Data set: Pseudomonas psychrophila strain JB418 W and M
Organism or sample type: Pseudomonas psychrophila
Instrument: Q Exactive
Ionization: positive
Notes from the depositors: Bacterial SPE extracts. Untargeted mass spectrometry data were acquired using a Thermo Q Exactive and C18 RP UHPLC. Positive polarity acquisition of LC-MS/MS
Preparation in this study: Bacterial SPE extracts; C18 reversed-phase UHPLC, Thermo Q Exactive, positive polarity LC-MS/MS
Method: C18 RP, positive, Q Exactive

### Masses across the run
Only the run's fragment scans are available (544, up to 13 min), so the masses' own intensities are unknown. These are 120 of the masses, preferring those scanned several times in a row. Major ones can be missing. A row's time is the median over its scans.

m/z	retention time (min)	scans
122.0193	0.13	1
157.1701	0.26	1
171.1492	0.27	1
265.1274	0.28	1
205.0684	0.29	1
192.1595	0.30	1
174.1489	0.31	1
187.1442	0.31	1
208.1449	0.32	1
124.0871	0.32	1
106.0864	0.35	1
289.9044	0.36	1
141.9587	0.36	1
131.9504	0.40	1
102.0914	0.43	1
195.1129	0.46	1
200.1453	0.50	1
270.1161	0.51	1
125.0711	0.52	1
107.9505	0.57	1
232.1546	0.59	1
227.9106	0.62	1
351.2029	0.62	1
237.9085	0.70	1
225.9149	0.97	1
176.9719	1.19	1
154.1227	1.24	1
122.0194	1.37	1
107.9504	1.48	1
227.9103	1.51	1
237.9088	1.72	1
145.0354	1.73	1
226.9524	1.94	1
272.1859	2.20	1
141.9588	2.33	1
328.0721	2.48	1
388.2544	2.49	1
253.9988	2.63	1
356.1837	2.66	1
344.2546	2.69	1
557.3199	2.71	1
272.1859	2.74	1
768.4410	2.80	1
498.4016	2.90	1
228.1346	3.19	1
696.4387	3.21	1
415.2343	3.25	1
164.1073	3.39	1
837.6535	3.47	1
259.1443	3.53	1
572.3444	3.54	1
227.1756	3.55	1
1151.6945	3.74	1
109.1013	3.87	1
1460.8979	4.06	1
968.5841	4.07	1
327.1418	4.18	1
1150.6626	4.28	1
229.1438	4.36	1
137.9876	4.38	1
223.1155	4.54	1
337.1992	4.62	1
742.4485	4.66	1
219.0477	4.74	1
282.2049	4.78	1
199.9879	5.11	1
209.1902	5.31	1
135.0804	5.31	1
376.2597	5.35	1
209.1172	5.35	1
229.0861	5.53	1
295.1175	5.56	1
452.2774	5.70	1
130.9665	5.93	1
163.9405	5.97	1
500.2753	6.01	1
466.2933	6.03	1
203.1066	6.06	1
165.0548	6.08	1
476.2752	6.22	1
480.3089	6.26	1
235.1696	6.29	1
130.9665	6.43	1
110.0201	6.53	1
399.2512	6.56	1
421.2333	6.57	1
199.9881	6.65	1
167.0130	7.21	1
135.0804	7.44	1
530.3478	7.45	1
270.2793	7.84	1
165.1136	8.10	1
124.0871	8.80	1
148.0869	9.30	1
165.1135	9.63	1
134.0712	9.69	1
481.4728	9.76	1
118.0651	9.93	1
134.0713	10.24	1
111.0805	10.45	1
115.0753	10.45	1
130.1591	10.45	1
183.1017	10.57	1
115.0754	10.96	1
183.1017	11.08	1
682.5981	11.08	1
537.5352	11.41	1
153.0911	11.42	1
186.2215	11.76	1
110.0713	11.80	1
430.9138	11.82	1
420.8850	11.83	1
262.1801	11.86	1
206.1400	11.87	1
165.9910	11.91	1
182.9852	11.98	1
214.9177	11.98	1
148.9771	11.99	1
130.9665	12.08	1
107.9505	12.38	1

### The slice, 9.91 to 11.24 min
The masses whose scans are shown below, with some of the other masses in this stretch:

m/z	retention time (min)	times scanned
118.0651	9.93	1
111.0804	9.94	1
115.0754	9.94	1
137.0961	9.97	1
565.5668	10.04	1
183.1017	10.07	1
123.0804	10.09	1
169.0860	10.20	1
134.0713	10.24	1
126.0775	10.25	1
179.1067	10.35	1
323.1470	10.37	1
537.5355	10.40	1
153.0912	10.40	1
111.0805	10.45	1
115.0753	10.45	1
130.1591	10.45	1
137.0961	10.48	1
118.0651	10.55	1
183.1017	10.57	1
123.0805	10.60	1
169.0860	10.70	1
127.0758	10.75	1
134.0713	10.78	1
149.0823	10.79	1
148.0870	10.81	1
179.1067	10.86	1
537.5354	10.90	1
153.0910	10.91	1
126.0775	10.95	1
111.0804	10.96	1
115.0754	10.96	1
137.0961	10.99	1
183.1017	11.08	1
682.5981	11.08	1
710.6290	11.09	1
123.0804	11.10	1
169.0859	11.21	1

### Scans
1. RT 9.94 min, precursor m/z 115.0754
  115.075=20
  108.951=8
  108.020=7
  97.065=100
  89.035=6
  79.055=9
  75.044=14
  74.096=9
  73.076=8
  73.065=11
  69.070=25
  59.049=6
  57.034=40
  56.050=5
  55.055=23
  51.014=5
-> C6H11O2+; most likely C6H10O2 as [M+H]+. No structure assigned. (p = 0.96).
Candidates for C6H10O2 [M+H]+, with the chance of each:
0.19 Hexane-2,5-dione, CC(=O)CCC(C)=O
0.08 4-hydroxyhex-4-en-2-one, CC=C(O)CC(C)=O
0.04 1-prop-1-en-2-yloxypropan-2-one, C=C(C)OCC(C)=O
0.69 other
Assigned peaks:
55.055 C4H7+ (C2H4O2 lost)
57.034 C3H5O+ (C3H6O lost)
59.049 C3H7O+ (C3H4O lost)
69.070 C5H9+ (CH2O2 lost)
73.065 C4H9O+ (C2H2O lost)
75.044 C3H7O2+ (C3H4 lost)
79.055 C6H7+ (2 H2O lost)
97.065 C6H9O+ (H2O lost)
115.075 C6H11O2+ precursor

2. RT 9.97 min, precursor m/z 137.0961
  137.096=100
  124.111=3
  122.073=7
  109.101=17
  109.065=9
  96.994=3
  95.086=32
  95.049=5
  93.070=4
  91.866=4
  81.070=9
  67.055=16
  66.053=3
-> Composition C9H13O+; not identified further. (p = 1.00).
Candidates for C9H12O [M+H]+, with the chance of each:
0.05 4-Ethyl-2-methylphenol, CCc1ccc(O)c(C)c1
0.04 2-Ethyl-6-methylphenol, CCc1cccc(C)c1O
0.04 Cc1ccc(C(C)O)cc1
0.03 2-Ethyl-4-methylphenol, CCc1cc(C)ccc1O
0.84 other
Assigned peaks:
67.055 C5H7+ (C4H6O lost)
81.070 C6H9+ (C3H4O lost)
93.070 C7H9+ (C2H4O lost)
95.049 C6H7O+ (C3H6 lost)
95.086 C7H11+ (C2H2O lost)
109.065 C7H9O+ (C2H4 lost)
109.101 C8H13+ (CO lost)
122.073 C8H10O+•
137.096 C9H13O+ precursor

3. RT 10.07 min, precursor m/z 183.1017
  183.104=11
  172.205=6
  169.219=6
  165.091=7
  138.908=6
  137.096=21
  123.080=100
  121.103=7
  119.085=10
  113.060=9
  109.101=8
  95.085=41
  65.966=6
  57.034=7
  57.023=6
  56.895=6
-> C10H15O3+; most likely C10H14O3 as [M+H]+. No structure assigned. (p = 0.84).
Assigned peaks:
57.034 C3H5O+
95.085 C7H11+ (C3H4O3 lost)
109.101 C8H13+ (C2H2O3 lost)
113.060 C6H9O2+ (C4H6O lost)
119.085 C9H11+ (CH2O2 + H2O lost)
123.080 C8H11O+ (C2H4O2 lost)
137.096 C9H13O+ (CH2O2 lost)
165.091 C10H13O2+ (H2O lost)
183.104 C10H15O3+ precursor

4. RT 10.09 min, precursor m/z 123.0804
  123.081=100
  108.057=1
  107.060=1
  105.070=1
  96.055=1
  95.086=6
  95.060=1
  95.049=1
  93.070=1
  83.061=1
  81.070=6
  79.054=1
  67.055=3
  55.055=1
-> Composition C8H11O+; not identified further. (p = 1.00). Class: Phenols.
Assigned peaks:
55.055 C4H7+ (C4H4O lost)
67.055 C5H7+ (C3H4O lost)
79.054 C6H7+ (C2H4O lost)
81.070 C6H9+ (C2H2O lost)
93.070 C7H9+ (CH2O lost)
95.049 C6H7O+ (C2H4 lost)
95.086 C7H11+ (CO lost)
105.070 C8H9+ (H2O lost)
108.057 C7H8O+•
123.081 C8H11O+ precursor

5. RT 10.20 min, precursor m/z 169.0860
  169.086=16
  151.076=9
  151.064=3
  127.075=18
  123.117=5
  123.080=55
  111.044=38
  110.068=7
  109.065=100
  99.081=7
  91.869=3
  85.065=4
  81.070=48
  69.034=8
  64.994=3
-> C9H13O3+; most likely C9H12O3 as [M+H]+. No structure assigned. (p = 0.96).
Candidates for C9H12O3 [M+H]+, with the chance of each:
0.40 3-methyl-2-(3-oxobutyl)-2H-furan-5-one, CC(=O)CCC1OC(=O)C=C1C
0.10 3,5-dimethyl-5-(2-oxopropyl)furan-2-one, CC(=O)CC1(C)C=C(C)C(=O)O1
0.05 CC(=O)CCC1=C(C)COC1=O (in silico)
0.45 other
Assigned peaks:
69.034 C4H5O+
81.070 C6H9+ (C3H4O3 lost)
99.081 C6H11O+ (C3H2O2 lost)
109.065 C7H9O+ (C2H4O2 lost)
111.044 C6H7O2+ (C3H6O lost)
123.080 C8H11O+ (CH2O2 lost)
127.075 C7H11O2+ (C2H2O lost)
151.076 C9H11O2+ (H2O lost)
169.086 C9H13O3+ precursor

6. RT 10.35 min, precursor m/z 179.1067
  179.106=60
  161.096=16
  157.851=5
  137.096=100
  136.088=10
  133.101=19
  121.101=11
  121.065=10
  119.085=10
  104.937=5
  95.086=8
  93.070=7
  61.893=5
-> Composition C11H15O2+; not identified further. (p = 1.00).
Assigned peaks:
93.070 C7H9+ (C4H6O2 lost)
95.086 C7H11+ (C4H4O2 lost)
119.085 C9H11+ (C2H4O2 lost)
121.065 C8H9O+ (C3H6O lost)
121.101 C9H13+ (C2H2O2 lost)
133.101 C10H13+ (CH2O2 lost)
136.088 C9H12O+•
137.096 C9H13O+ (C2H2O lost)
161.096 C11H13O+ (H2O lost)
179.106 C11H15O2+ precursor

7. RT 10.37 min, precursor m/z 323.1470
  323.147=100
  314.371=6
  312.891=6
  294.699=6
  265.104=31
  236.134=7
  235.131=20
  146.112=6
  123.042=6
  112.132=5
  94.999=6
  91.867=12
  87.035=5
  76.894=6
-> Best ion formula, uncertain: C15H24NaO6+.

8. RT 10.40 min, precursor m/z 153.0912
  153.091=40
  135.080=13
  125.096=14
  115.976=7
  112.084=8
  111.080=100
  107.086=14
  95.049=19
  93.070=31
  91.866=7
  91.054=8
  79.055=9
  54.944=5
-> Composition C9H13O2+; not identified further. (p = 1.00).
Assigned peaks:
79.055 C6H7+ (C3H6O2 lost)
91.054 C7H7+ (C2H6O2 lost)
93.070 C7H9+ (C2H4O2 lost)
95.049 C6H7O+ (C3H6O lost)
107.086 C8H11+ (CH2O2 lost)
111.080 C7H11O+ (C2H2O lost)
125.096 C8H13O+ (CO lost)
135.080 C9H11O+ (H2O lost)
153.091 C9H13O2+ precursor

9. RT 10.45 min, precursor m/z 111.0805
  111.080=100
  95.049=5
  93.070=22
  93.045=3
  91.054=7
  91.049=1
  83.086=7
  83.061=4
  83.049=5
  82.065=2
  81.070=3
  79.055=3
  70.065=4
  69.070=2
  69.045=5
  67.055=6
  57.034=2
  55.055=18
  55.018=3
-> Level 4: C7H11O+.
Assigned peaks:
55.018 C3H3O+ (C4H8 lost)
55.055 C4H7+ (C3H4O lost)
57.034 C3H5O+ (C4H6 lost)
67.055 C5H7+ (C2H4O lost)
69.070 C5H9+ (C2H2O lost)
79.055 C6H7+ (CH4O lost)
81.070 C6H9+ (CH2O lost)
83.049 C5H7O+ (C2H4 lost)
83.086 C6H11+ (CO lost)
93.070 C7H9+ (H2O lost)
95.049 C6H7O+ (CH4 lost)
111.080 C7H11O+ precursor

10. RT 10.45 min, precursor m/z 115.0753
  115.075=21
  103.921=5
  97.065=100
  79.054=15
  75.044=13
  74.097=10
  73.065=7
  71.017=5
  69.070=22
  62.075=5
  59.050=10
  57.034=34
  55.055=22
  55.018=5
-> C6H11O2+; most likely C6H10O2 as [M+H]+. No structure assigned. (p = 0.97).
Candidates for C6H10O2 [M+H]+, with the chance of each:
0.19 Hexane-2,5-dione, CC(=O)CCC(C)=O
0.08 4-hydroxyhex-4-en-2-one, CC=C(O)CC(C)=O
0.04 1-prop-1-en-2-yloxypropan-2-one, C=C(C)OCC(C)=O
0.69 other
Assigned peaks:
55.018 C3H3O+ (C3H8O lost)
55.055 C4H7+ (C2H4O2 lost)
57.034 C3H5O+ (C3H6O lost)
59.050 C3H7O+ (C3H4O lost)
69.070 C5H9+ (CH2O2 lost)
73.065 C4H9O+ (C2H2O lost)
75.044 C3H7O2+ (C3H4 lost)
79.054 C6H7+ (2 H2O lost)
97.065 C6H9O+ (H2O lost)
115.075 C6H11O2+ precursor

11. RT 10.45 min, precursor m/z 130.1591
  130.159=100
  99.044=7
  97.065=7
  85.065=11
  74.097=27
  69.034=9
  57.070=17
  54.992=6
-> Composition C8H20N+; not identified further. (p = 1.00). Class: Organonitrogen compounds.
Assigned peaks:
57.070 C4H9+ (C4H11N lost)
74.097 C4H12N+ (C4H8 lost)
130.159 C8H20N+ precursor

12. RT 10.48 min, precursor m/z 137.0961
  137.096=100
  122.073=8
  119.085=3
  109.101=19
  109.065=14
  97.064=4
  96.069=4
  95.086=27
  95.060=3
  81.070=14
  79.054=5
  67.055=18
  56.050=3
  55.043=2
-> Composition C9H13O+; not identified further. (p = 1.00).
Assigned peaks:
67.055 C5H7+ (C4H6O lost)
79.054 C6H7+ (C3H6O lost)
81.070 C6H9+ (C3H4O lost)
95.086 C7H11+ (C2H2O lost)
97.064 C6H9O+ (C3H4 lost)
109.065 C7H9O+ (C2H4 lost)
109.101 C8H13+ (CO lost)
119.085 C9H11+ (H2O lost)
122.073 C8H10O+•
137.096 C9H13O+ precursor

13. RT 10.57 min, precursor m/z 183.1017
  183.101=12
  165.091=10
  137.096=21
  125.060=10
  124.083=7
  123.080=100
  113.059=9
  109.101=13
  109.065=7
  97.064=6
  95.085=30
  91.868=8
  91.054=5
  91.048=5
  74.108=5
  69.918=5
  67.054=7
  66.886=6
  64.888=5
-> C10H15O3+; most likely C10H14O3 as [M+H]+. No structure assigned. (p = 0.77).
Assigned peaks:
67.054 C5H7+
91.054 C7H7+ (C3H8O3 lost)
95.085 C7H11+ (C3H4O3 lost)
97.064 C6H9O+ (C4H6O2 lost)
109.065 C7H9O+ (C3H6O2 lost)
109.101 C8H13+ (C2H2O3 lost)
113.059 C6H9O2+ (C4H6O lost)
123.080 C8H11O+ (C2H4O2 lost)
125.060 C7H9O2+ (C3H6O lost)
137.096 C9H13O+ (CH2O2 lost)
165.091 C10H13O2+ (H2O lost)
183.101 C10H15O3+ precursor

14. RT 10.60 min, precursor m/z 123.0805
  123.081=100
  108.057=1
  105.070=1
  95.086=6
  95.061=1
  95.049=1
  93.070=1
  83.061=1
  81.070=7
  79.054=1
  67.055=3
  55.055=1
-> Composition C8H11O+; not identified further. (p = 1.00).
Assigned peaks:
55.055 C4H7+ (C4H4O lost)
67.055 C5H7+ (C3H4O lost)
79.054 C6H7+ (C2H4O lost)
81.070 C6H9+ (C2H2O lost)
93.070 C7H9+ (CH2O lost)
95.049 C6H7O+ (C2H4 lost)
95.086 C7H11+ (CO lost)
105.070 C8H9+ (H2O lost)
108.057 C7H8O+•
123.081 C8H11O+ precursor

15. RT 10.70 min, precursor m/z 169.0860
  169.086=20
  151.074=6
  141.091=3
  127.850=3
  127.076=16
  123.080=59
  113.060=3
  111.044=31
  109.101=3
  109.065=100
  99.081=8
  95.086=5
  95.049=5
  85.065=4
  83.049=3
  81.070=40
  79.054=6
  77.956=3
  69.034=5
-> C9H13O3+; most likely C9H12O3 as [M+H]+. No structure assigned. (p = 0.87).
Candidates for C9H12O3 [M+H]+, with the chance of each:
0.13 3-methyl-2-(3-oxobutyl)-2H-furan-5-one, CC(=O)CCC1OC(=O)C=C1C
0.13 3,5-dimethyl-5-(2-oxopropyl)furan-2-one, CC(=O)CC1(C)C=C(C)C(=O)O1
0.07 CC(=O)CCC1=C(C)COC1=O (in silico)
0.03 CC(=O)CC1OC(=O)C(C)=C1C (in silico)
0.64 other
Assigned peaks:
69.034 C4H5O+
79.054 C6H7+ (C3H6O3 lost)
81.070 C6H9+ (C3H4O3 lost)
95.049 C6H7O+ (C3H6O2 lost)
95.086 C7H11+ (C2H2O3 lost)
99.081 C6H11O+ (C3H2O2 lost)
109.065 C7H9O+ (C2H4O2 lost)
111.044 C6H7O2+ (C3H6O lost)
123.080 C8H11O+ (CH2O2 lost)
127.076 C7H11O2+ (C2H2O lost)
169.086 C9H13O3+ precursor

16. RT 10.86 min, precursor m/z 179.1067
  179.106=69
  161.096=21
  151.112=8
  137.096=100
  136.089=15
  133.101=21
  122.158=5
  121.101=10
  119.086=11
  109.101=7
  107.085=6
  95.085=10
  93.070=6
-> C11H15O2+; most likely C11H14O2 as [M+H]+. No structure assigned. (p = 0.82). Class: Organooxygen compounds.
Candidates for C11H14O2 [M+H]+, with the chance of each:
0.16 3-acetyl-2,4,4-trimethylcyclohexa-2,5-dien-1-one, CC(=O)C1=C(C)C(=O)C=CC1(C)C
0.10 2,6-dimethyl-6-(2-oxopropyl)cyclohexa-2,4-dien-1-one, CC(=O)CC1(C)C=CC=C(C)C1=O
0.07 5-acetyl-4,6,6-trimethylcyclohexa-2,4-dien-1-one, CC(=O)C1=C(C)C=CC(=O)C1(C)C
0.67 other
Assigned peaks:
93.070 C7H9+ (C4H6O2 lost)
95.085 C7H11+ (C4H4O2 lost)
107.085 C8H11+ (C3H4O2 lost)
109.101 C8H13+ (C3H2O2 lost)
119.086 C9H11+ (C2H4O2 lost)
121.101 C9H13+ (C2H2O2 lost)
133.101 C10H13+ (CH2O2 lost)
136.089 C9H12O+•
137.096 C9H13O+ (C2H2O lost)
151.112 C10H15O+ (CO lost)
161.096 C11H13O+ (H2O lost)
179.106 C11H15O2+ precursor

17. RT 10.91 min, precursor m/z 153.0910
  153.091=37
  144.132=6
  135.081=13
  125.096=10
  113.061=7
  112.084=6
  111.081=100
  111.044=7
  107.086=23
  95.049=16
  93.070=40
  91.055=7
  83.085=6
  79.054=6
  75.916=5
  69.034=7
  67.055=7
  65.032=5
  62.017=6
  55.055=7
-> Composition C9H13O2+; not identified further. (p = 0.99).
Assigned peaks:
55.055 C4H7+ (C5H6O2 lost)
67.055 C5H7+ (C4H6O2 lost)
69.034 C4H5O+ (C5H8O lost)
79.054 C6H7+ (C3H6O2 lost)
83.085 C6H11+ (C3H2O2 lost)
91.055 C7H7+ (C2H6O2 lost)
93.070 C7H9+ (C2H4O2 lost)
95.049 C6H7O+ (C3H6O lost)
107.086 C8H11+ (CH2O2 lost)
111.044 C6H7O2+ (C3H6 lost)
111.081 C7H11O+ (C2H2O lost)
125.096 C8H13O+ (CO lost)
135.081 C9H11O+ (H2O lost)
153.091 C9H13O2+ precursor

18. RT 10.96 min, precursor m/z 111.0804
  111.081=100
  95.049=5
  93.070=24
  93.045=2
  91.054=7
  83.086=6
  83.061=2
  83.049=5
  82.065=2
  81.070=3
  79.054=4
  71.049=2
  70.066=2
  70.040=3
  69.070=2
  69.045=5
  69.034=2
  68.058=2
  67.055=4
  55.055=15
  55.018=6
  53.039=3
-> Composition C7H11O+; not identified further. (p = 1.00).
Assigned peaks:
53.039 C4H5+ (C3H6O lost)
55.018 C3H3O+ (C4H8 lost)
55.055 C4H7+ (C3H4O lost)
67.055 C5H7+ (C2H4O lost)
69.034 C4H5O+ (C3H6 lost)
69.070 C5H9+ (C2H2O lost)
71.049 C4H7O+ (C3H4 lost)
79.054 C6H7+ (CH4O lost)
81.070 C6H9+ (CH2O lost)
83.049 C5H7O+ (C2H4 lost)
83.086 C6H11+ (CO lost)
93.070 C7H9+ (H2O lost)
95.049 C6H7O+ (CH4 lost)
111.081 C7H11O+ precursor

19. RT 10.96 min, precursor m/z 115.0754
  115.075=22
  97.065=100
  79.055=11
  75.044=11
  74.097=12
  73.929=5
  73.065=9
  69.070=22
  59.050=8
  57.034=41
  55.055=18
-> C6H11O2+; most likely C6H10O2 as [M+H]+. No structure assigned. (p = 0.98).
Candidates for C6H10O2 [M+H]+, with the chance of each:
0.19 Hexane-2,5-dione, CC(=O)CCC(C)=O
0.08 4-hydroxyhex-4-en-2-one, CC=C(O)CC(C)=O
0.04 1-prop-1-en-2-yloxypropan-2-one, C=C(C)OCC(C)=O
0.69 other
Assigned peaks:
55.055 C4H7+ (C2H4O2 lost)
57.034 C3H5O+ (C3H6O lost)
59.050 C3H7O+ (C3H4O lost)
69.070 C5H9+ (CH2O2 lost)
73.065 C4H9O+ (C2H2O lost)
75.044 C3H7O2+ (C3H4 lost)
79.055 C6H7+ (2 H2O lost)
97.065 C6H9O+ (H2O lost)
115.075 C6H11O2+ precursor

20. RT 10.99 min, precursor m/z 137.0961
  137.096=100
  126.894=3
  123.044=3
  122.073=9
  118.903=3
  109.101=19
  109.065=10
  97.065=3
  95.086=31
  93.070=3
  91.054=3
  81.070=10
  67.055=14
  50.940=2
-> Composition C9H13O+; not identified further. (p = 1.00).
Assigned peaks:
67.055 C5H7+ (C4H6O lost)
81.070 C6H9+ (C3H4O lost)
91.054 C7H7+ (C2H6O lost)
93.070 C7H9+ (C2H4O lost)
95.086 C7H11+ (C2H2O lost)
97.065 C6H9O+ (C3H4 lost)
109.065 C7H9O+ (C2H4 lost)
109.101 C8H13+ (CO lost)
122.073 C8H10O+•
137.096 C9H13O+ precursor

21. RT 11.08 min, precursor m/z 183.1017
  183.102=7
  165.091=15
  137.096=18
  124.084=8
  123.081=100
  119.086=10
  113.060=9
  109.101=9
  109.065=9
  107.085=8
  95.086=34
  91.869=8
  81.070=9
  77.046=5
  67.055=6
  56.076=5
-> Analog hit: Cantharidin | CC12C(=O)OC(=O)C1(C)C1CCC2O1 | [M+H]+ | delta -13.9793 | +H2 -O. (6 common, 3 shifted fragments) Formula C10H14O3, [M+H]+. The link is tentative.
Assigned peaks:
67.055 C5H7+
81.070 C6H9+
95.086 C7H11+ (C3H4O3 lost)
107.085 C8H11+ (C2H4O3 lost)
109.065 C7H9O+ (C3H6O2 lost)
109.101 C8H13+ (C2H2O3 lost)
119.086 C9H11+ (CH2O2 + H2O lost)
123.081 C8H11O+ (C2H4O2 lost)
137.096 C9H13O+ (CH2O2 lost)
165.091 C10H13O2+ (H2O lost)
183.102 C10H15O3+ precursor

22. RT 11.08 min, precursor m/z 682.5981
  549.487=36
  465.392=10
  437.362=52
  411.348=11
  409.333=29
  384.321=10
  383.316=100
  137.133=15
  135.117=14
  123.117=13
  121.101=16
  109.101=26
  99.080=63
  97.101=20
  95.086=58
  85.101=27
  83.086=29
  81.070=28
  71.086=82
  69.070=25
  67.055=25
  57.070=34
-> [M+NH4]+ of TG 38:1, C41H76O6 (rule-based lipid annotation).
Assigned peaks:
57.070 C4H9+
67.055 C5H7+
69.070 C5H9+
71.086 C5H11+
81.070 C6H9+
83.086 C6H11+
85.101 C6H13+
95.086 C7H11+
97.101 C7H13+
99.080 C6H11O+
109.101 C8H13+
121.101 C9H13+
123.117 C9H15+
135.117 C10H15+
137.133 C10H17+
383.316 C23H43O4+
411.348 C25H47O4+
437.362 C27H49O4+
549.487 C35H65O4+

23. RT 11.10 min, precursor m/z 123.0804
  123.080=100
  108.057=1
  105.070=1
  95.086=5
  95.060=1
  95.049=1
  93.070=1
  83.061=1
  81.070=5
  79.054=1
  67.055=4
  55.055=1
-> Composition C8H11O+; not identified further. (p = 1.00).
Assigned peaks:
55.055 C4H7+ (C4H4O lost)
67.055 C5H7+ (C3H4O lost)
79.054 C6H7+ (C2H4O lost)
81.070 C6H9+ (C2H2O lost)
93.070 C7H9+ (CH2O lost)
95.049 C6H7O+ (C2H4 lost)
95.086 C7H11+ (CO lost)
105.070 C8H9+ (H2O lost)
108.057 C7H8O+•
123.080 C8H11O+ precursor

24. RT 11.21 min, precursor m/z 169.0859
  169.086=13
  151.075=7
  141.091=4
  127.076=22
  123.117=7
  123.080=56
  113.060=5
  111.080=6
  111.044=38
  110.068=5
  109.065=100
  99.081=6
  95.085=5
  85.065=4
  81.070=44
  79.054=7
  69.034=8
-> C9H13O3+; most likely C9H12O3 as [M+H]+. No structure assigned. (p = 0.96).
Candidates for C9H12O3 [M+H]+, with the chance of each:
0.40 3-methyl-2-(3-oxobutyl)-2H-furan-5-one, CC(=O)CCC1OC(=O)C=C1C
0.10 3,5-dimethyl-5-(2-oxopropyl)furan-2-one, CC(=O)CC1(C)C=C(C)C(=O)O1
0.05 CC(=O)CCC1=C(C)COC1=O (in silico)
0.45 other
Assigned peaks:
69.034 C4H5O+
79.054 C6H7+ (C3H6O3 lost)
81.070 C6H9+ (C3H4O3 lost)
85.065 C5H9O+ (C4H4O2 lost)
95.085 C7H11+ (C2H2O3 lost)
99.081 C6H11O+ (C3H2O2 lost)
109.065 C7H9O+ (C2H4O2 lost)
111.044 C6H7O2+ (C3H6O lost)
111.080 C7H11O+ (C2H2O2 lost)
113.060 C6H9O2+ (C3H4O lost)
123.080 C8H11O+ (CH2O2 lost)
127.076 C7H11O2+ (C2H2O lost)
141.091 C8H13O2+ (CO lost)
151.075 C9H11O2+ (H2O lost)
169.086 C9H13O3+ precursor

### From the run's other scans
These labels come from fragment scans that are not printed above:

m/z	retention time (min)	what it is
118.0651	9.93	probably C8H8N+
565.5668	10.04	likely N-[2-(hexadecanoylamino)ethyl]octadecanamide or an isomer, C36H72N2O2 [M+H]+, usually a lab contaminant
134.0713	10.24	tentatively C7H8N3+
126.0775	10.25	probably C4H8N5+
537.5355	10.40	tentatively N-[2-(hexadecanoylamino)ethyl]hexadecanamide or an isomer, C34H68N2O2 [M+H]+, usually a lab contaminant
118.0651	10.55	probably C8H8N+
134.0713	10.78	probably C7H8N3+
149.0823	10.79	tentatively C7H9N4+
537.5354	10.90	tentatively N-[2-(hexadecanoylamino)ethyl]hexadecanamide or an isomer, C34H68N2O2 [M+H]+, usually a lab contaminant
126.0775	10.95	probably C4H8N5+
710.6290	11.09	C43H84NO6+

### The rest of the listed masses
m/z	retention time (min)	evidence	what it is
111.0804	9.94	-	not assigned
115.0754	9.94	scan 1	probably C6H10O2 [M+H]+
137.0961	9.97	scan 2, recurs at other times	C9H13O+ (perhaps background, or a peak's tail)
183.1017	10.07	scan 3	probably C10H14O3 [M+H]+
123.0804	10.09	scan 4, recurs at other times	C8H11O+ (perhaps background, or a peak's tail)
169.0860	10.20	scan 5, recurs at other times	probably C9H12O3 [M+H]+ (perhaps background, or a peak's tail)
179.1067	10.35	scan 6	C11H15O2+
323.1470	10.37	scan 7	tentatively C15H24NaO6+
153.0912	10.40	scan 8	C9H13O2+
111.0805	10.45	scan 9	C7H11O+
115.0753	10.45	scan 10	probably C6H10O2 [M+H]+
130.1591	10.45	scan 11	C8H20N+
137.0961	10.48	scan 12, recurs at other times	C9H13O+ (perhaps background, or a peak's tail)
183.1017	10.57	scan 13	probably C10H14O3 [M+H]+
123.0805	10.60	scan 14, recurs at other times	C8H11O+ (perhaps background, or a peak's tail)
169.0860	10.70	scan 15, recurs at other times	probably C9H12O3 [M+H]+ (perhaps background, or a peak's tail)
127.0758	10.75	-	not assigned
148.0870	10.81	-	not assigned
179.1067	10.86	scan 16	probably C11H14O2 [M+H]+
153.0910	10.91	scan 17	C9H13O2+
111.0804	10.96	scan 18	C7H11O+
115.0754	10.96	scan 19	probably C6H10O2 [M+H]+
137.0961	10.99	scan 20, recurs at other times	C9H13O+ (perhaps background, or a peak's tail)
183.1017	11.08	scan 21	probably C10H14O3 [M+H]+
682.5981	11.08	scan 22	TG 38:1, C41H76O6 [M+NH4]+
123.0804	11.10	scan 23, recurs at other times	C8H11O+ (perhaps background, or a peak's tail)
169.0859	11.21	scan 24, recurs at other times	probably C9H12O3 [M+H]+ (perhaps background, or a peak's tail)